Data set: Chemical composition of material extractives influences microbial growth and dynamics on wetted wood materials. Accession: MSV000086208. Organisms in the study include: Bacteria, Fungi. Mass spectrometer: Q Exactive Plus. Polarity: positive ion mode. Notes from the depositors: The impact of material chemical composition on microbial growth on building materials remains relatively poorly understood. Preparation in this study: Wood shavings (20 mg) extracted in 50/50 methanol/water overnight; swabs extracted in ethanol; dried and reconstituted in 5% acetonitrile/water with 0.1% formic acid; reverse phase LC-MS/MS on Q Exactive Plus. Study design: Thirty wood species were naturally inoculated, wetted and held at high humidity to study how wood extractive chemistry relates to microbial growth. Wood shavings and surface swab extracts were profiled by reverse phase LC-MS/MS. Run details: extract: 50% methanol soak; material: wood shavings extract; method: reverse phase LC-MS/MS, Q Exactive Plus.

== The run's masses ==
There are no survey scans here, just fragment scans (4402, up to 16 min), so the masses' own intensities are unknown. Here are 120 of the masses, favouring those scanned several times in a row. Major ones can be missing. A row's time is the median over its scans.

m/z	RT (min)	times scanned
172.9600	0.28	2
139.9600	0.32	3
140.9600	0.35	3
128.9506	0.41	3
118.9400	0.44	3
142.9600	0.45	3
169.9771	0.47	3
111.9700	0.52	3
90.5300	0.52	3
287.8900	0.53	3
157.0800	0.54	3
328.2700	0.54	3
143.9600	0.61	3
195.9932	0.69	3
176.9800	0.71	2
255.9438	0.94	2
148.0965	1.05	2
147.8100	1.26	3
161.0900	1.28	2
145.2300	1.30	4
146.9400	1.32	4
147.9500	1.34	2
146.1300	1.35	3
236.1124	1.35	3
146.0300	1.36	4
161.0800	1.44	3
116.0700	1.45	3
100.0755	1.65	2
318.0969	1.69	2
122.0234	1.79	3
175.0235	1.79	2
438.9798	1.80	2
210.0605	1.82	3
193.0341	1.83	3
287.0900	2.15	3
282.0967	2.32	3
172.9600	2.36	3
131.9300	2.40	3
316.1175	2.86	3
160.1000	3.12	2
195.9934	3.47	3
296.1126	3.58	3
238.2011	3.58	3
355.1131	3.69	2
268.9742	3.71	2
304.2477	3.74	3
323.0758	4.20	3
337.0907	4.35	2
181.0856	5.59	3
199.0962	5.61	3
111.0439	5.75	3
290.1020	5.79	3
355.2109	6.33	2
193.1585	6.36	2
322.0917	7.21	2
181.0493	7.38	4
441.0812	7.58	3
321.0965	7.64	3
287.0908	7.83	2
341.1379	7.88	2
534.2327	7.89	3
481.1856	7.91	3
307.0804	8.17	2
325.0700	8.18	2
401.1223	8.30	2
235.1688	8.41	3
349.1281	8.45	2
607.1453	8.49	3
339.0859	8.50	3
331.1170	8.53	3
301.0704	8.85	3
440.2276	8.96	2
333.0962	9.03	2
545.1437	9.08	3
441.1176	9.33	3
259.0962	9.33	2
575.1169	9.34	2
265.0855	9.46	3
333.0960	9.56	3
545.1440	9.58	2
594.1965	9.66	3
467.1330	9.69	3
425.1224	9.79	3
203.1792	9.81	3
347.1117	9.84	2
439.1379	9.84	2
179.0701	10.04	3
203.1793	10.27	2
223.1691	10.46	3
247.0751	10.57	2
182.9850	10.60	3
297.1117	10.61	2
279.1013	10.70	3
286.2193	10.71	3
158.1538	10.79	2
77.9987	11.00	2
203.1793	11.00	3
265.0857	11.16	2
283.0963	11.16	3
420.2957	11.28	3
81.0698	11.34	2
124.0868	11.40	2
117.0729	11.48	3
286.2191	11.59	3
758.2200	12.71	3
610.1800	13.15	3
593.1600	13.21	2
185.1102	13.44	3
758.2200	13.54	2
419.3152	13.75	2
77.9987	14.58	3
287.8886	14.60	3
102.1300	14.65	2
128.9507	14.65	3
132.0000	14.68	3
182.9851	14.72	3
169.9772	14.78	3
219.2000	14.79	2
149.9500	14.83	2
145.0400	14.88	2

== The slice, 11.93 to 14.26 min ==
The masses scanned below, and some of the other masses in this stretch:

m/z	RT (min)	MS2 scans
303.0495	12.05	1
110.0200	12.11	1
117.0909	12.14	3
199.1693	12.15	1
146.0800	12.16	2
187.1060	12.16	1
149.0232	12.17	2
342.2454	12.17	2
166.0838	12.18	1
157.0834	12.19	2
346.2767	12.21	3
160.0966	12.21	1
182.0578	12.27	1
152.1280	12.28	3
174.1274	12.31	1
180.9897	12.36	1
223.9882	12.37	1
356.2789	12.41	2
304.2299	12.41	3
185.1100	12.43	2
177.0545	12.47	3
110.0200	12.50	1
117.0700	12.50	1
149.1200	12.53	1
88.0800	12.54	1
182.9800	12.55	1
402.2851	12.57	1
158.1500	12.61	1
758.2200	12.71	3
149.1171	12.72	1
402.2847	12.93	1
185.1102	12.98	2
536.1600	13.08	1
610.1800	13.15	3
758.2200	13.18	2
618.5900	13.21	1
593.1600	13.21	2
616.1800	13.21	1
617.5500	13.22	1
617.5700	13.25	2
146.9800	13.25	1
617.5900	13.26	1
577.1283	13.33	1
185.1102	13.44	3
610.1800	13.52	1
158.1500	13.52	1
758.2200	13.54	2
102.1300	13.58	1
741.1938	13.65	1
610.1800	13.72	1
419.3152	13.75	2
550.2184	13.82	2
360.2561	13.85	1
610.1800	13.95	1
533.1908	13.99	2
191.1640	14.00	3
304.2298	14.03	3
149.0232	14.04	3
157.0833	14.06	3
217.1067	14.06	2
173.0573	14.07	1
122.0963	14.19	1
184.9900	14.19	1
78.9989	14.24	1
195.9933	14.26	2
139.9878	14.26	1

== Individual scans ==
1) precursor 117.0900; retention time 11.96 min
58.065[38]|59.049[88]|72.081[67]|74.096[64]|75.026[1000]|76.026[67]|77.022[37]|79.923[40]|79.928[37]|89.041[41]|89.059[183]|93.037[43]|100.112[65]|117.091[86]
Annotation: Neutral losses: C2H4 to 89.059. Small ions: 89.059 C4H9O2+, 72.081 C4H10N+, 59.049 C3H7O+. Often a marker: 89.059 (polyethylene glycol unit); isomers are possible.

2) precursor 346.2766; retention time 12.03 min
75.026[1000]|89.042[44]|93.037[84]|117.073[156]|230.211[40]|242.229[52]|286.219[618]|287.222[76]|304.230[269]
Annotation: Ranked ion formulas (unconfirmed): C19H40NO2S+ 0.17. Neutral losses: C3H6 to 304.230.

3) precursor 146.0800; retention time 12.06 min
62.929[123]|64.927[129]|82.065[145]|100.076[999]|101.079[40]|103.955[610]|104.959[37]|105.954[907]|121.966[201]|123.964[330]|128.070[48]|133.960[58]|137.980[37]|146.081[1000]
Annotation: Neutral losses: CH2O2 to 100.076, CH2O2 + H2O to 82.065. Small ions: 100.076 C5H10NO+, 82.065 C5H8N+.

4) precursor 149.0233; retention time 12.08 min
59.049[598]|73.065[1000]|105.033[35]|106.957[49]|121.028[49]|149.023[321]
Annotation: The ion is C8H5O3+. This scan alone may not settle the call. Much of the strong signal is not assigned to this ion.

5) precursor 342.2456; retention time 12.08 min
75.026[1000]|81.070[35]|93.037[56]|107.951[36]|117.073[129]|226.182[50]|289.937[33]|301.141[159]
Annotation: Ranked ion formulas (unconfirmed): C19H36NO2S+ 0.79. Top candidate: [M+H]+ of C19H35NO2S. Under C19H36NO2S+: assigned ions: 117.073 C6H13S+, 93.037 C3H9OS+, 75.026 C3H7S+.

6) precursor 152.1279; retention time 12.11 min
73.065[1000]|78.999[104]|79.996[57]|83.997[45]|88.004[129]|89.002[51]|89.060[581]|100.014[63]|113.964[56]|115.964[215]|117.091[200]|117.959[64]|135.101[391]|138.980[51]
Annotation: Tentatively 2-(2-Ethoxyethoxy)ethanol, CCOCCOCCO (C6H14O3, [M+NH4]+). (p = 0.58). Class: Organooxygen compounds.
Peak assignments: 73.065 C4H9O+; 89.060 C4H9O2+; 117.091 C6H13O2+ loss of H2O + NH3; 135.101 C6H15O3+ loss of NH3
Ranked candidates for C6H14O3 [M+NH4]+: 2-(2-Ethoxyethoxy)ethanol, CCOCCOCCO 0.58; other 0.42

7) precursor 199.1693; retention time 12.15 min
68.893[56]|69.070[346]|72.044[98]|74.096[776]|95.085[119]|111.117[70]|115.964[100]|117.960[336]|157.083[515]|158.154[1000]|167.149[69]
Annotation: Ion C12H23O2+, likely [M+H]+ of C12H22O2; structure open. Much of the strong signal is not assigned to this ion.

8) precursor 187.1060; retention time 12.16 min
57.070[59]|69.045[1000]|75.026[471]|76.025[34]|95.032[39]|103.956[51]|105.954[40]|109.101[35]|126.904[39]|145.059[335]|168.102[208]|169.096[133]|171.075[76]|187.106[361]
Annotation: Neutral losses: H2O to 169.096, C3H6 to 145.059. Small ions: 69.045 C3H5N2+, 57.070 C4H9+.

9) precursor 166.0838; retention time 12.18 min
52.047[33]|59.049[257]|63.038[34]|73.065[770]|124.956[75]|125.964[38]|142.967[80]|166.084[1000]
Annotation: Best ion formula, uncertain: C7H13NNaO2+. Another ion of the same compound would help confirm this. (p = 0.70).
Peak assignments: 59.049 C3H7O+; 73.065 C4H9O+ loss of C3H4NNaO; 166.084 precursor

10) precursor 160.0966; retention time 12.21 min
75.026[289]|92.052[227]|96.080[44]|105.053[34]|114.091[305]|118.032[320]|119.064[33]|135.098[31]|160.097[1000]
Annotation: Ion C7H14NO3+, likely [M+H]+ of C7H13NO3; structure open.

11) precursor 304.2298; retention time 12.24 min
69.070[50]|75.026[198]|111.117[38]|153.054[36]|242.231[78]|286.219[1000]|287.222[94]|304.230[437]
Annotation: Ranked ion formulas (unconfirmed): C16H34NO2S+ 0.45. Neutral losses: H2O to 286.219. Small ions: 69.070 C5H9+.

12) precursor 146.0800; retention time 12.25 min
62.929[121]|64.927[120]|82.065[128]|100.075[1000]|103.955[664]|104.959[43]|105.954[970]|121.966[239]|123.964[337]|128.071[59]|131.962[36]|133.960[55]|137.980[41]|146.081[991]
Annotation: Neutral losses: CH2O2 to 100.075, CH2O2 + H2O to 82.065. Small ions: 128.071 C6H10NO2+, 100.075 C5H10NO+, 82.065 C5H8N+.

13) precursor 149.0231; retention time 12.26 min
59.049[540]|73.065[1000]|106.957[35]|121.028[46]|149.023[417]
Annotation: Best ion formula, uncertain: C8H5O3+. This scan alone may not settle the call. Much of the strong signal is not assigned to this ion.

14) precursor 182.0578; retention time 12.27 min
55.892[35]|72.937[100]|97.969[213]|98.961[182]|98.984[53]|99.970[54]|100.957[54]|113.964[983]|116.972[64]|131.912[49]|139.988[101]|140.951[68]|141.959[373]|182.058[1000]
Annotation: Reads as inorganic or metal-containing ion. (p = 0.80)

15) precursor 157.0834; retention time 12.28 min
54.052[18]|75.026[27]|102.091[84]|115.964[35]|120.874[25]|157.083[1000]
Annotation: Best ion formula, uncertain: C6H14NaO3+. Another ion of the same compound would help confirm this.

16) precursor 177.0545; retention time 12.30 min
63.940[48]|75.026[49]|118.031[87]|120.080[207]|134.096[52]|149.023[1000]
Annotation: Ranked ion formulas (unconfirmed): C10H9O3+ 0.58. Neutral losses: C2H4 to 149.023.

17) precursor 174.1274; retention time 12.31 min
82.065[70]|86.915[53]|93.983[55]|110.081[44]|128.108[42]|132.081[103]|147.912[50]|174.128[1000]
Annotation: Ion C12H16N+, likely [M+H]+ of C12H15N; structure open.

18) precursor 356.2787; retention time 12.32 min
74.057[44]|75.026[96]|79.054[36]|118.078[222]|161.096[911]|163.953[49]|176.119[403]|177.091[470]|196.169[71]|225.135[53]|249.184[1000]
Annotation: Best ion formula, uncertain: C20H38NO4+. (p = 0.78).
Peak assignments: 118.078 C9H10+•; 161.096 C11H13O+; 176.119 C12H16O+•; 177.091 C11H13O2+; 196.169 C12H22NO+

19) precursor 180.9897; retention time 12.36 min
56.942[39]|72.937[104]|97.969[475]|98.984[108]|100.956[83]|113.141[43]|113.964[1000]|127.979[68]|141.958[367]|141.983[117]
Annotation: Reads as inorganic or metal-containing ion. (p = 0.80)

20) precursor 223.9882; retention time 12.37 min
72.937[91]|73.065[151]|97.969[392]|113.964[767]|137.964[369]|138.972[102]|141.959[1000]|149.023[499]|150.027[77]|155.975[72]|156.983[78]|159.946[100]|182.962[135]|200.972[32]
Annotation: Reads as inorganic or metal-containing ion. (p = 0.80)

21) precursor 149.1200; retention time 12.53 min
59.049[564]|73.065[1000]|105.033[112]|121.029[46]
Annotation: Unassigned.

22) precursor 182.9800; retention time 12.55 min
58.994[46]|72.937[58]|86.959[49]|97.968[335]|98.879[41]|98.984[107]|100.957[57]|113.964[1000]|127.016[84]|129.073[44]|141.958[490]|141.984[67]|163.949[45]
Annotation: Reads as inorganic or metal-containing ion. (p = 0.80)

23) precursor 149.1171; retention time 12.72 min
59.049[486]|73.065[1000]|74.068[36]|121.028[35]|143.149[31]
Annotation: Ion C7H17O3+, likely [M+H]+ of C7H16O3; structure open. (p = 0.98). Class: Organooxygen compounds.
Peak assignments: 59.049 C3H7O+ loss of C4H10O2; 73.065 C4H9O+ loss of C3H8O2
Ranked candidates for C7H16O3 [M+H]+: 1-(1-methoxypropan-2-yloxy)propan-2-ol, COCC(C)OCC(C)O 0.11; 2-(2-methoxypropoxy)propan-1-ol, COC(C)COC(C)CO 0.03; other 0.86

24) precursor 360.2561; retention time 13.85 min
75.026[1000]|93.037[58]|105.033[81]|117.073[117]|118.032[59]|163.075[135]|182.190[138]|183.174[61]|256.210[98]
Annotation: Ion C19H38NO3S+; neutral C19H37NO3S, RDBE 2; structure open.
Peak assignments: 75.026 C3H7S+; 93.037 C3H9OS+; 105.033 C7H5O+; 117.073 C6H13S+; 118.032 C4H8NOS+; 163.075 C10H11O2+; 182.190 C12H24N+; 183.174 C12H23O+; 256.210 C15H30NS+

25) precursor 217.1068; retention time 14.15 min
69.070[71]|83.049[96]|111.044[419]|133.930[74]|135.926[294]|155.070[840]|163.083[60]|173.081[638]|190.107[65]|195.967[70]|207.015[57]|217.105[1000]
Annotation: Tentatively Lactone G (AA-DEG), O=C1CCCCC(=O)OCCOCCO1 (C10H16O5, [M+H]+). (p = 0.65).
Peak assignments: 69.070 C5H9+; 83.049 C5H7O+; 111.044 C6H7O2+; 155.070 C8H11O3+ loss of C2H6O2; 173.081 C8H13O4+ loss of C2H4O; 217.105 precursor
Ranked candidates: Lactone G (AA-DEG), O=C1CCCCC(=O)OCCOCCO1 as [M+H]+ 0.65; bis(2-hydroxyethyl) hexanedioate, O=C(CCCCC(=O)OCCO)OCCO as [M+H-H2O]+ 0.07; 6-[2-(2-hydroxyethoxy)ethoxy]-6-oxohexanoic acid, O=C(O)CCCCC(=O)OCCOCCO as [M+H-H2O]+ 0.06; other 0.22

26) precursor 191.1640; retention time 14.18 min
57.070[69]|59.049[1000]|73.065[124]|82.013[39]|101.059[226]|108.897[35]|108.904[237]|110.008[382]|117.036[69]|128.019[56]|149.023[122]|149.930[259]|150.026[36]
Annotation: Ion C10H23O3+, likely [M+H]+ of C10H22O3; structure open. (p = 0.81). Class: Organooxygen compounds.
Peak assignments: 57.070 C4H9+; 59.049 C3H7O+; 73.065 C4H9O+; 101.059 C5H9O2+
Ranked candidates for C10H22O3 [M+H]+: 1-(1-butoxypropan-2-yloxy)propan-2-ol, CCCCOCC(C)OCC(C)O 0.06; 3-(3-butoxypropoxy)propan-1-ol, CCCCOCCCOCCCO (in silico) 0.04; other 0.90

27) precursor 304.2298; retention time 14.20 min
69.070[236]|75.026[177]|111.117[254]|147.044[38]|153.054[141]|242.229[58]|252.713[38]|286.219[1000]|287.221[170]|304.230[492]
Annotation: Ranked ion formulas (unconfirmed): C16H34NO2S+ 0.37. Neutral losses: H2O to 286.219. Small ions: 111.117 C8H15+, 69.070 C5H9+.

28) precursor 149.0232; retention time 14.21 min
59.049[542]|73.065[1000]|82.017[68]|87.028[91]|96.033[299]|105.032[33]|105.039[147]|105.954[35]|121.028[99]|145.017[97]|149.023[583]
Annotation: The ion is C8H5O3+. This scan alone may not settle the call. Much of the strong signal is not assigned to this ion.

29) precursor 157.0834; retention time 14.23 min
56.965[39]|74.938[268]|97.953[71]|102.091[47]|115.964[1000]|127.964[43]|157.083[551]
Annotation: The ion is C6H14NaO3+. Another ion of the same compound would help confirm this. Much of the strong signal is not assigned to this ion.

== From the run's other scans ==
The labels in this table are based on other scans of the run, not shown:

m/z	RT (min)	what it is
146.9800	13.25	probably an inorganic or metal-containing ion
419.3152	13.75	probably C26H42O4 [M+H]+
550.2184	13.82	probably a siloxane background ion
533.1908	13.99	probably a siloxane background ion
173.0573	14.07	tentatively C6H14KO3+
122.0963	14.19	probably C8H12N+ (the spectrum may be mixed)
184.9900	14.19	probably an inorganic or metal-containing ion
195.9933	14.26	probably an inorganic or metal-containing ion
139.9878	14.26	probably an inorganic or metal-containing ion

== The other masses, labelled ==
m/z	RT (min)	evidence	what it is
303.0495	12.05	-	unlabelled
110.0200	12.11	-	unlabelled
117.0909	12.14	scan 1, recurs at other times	unlabelled (perhaps background, or a peak's tail)
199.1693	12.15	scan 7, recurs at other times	probably C12H22O2 [M+H]+ (the spectrum may be mixed) (perhaps background, or a peak's tail)
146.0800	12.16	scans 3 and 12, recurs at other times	unlabelled (perhaps background, or a peak's tail)
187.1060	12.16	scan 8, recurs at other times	unlabelled (perhaps background, or a peak's tail)
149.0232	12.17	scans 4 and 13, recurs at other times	probably C8H5O3+ (the spectrum may be mixed) (perhaps background, or a peak's tail)
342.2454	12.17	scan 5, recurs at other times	unlabelled (perhaps background, or a peak's tail)
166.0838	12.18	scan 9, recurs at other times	tentatively C7H13NNaO2+ (perhaps background, or a peak's tail)
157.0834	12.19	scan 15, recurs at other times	tentatively C6H14NaO3+ (perhaps background, or a peak's tail)
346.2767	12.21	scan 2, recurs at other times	unlabelled (perhaps background, or a peak's tail)
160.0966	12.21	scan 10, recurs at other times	probably C7H13NO3 [M+H]+ (perhaps background, or a peak's tail)
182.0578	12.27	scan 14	probably an inorganic or metal-containing ion
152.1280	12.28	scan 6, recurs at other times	tentatively 2-(2-Ethoxyethoxy)ethanol, C6H14O3 [M+NH4]+, usually a lab contaminant (perhaps background, or a peak's tail)
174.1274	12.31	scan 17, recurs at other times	probably C12H15N [M+H]+ (perhaps background, or a peak's tail)
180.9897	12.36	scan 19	probably an inorganic or metal-containing ion
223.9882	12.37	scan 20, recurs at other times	probably an inorganic or metal-containing ion (perhaps background, or a peak's tail)
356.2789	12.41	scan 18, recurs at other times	tentatively C20H38NO4+ (perhaps background, or a peak's tail)
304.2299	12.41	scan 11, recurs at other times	unlabelled (perhaps background, or a peak's tail)
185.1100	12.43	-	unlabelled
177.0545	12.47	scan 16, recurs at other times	unlabelled (perhaps background, or a peak's tail)
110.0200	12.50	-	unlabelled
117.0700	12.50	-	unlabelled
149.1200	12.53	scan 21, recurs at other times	unlabelled (perhaps background, or a peak's tail)
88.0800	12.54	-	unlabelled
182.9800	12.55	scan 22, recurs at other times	probably an inorganic or metal-containing ion (perhaps background, or a peak's tail)
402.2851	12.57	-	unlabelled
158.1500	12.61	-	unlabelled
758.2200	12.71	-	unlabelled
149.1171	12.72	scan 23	probably C7H16O3 [M+H]+
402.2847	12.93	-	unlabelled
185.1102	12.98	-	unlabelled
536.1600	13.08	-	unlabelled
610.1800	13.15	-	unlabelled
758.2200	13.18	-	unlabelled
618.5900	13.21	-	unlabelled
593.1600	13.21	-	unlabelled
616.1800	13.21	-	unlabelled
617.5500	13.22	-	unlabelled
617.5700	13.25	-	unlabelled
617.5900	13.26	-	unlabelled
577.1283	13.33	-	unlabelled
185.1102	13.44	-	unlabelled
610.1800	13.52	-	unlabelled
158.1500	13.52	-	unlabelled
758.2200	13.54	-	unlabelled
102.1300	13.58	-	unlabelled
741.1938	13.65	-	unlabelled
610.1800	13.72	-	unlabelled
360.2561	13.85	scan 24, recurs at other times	C19H38NO3S+ (perhaps background, or a peak's tail)
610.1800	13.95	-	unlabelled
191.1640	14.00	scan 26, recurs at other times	probably C10H22O3 [M+H]+ (perhaps background, or a peak's tail)
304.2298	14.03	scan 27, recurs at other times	unlabelled (perhaps background, or a peak's tail)
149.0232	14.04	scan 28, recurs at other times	probably C8H5O3+ (the spectrum may be mixed) (perhaps background, or a peak's tail)
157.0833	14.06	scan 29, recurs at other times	probably C6H14NaO3+ (the spectrum may be mixed) (perhaps background, or a peak's tail)
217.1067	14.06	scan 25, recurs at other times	tentatively Lactone G (AA-DEG), C10H16O5 [M+H]+, usually a lab contaminant (perhaps background, or a peak's tail)
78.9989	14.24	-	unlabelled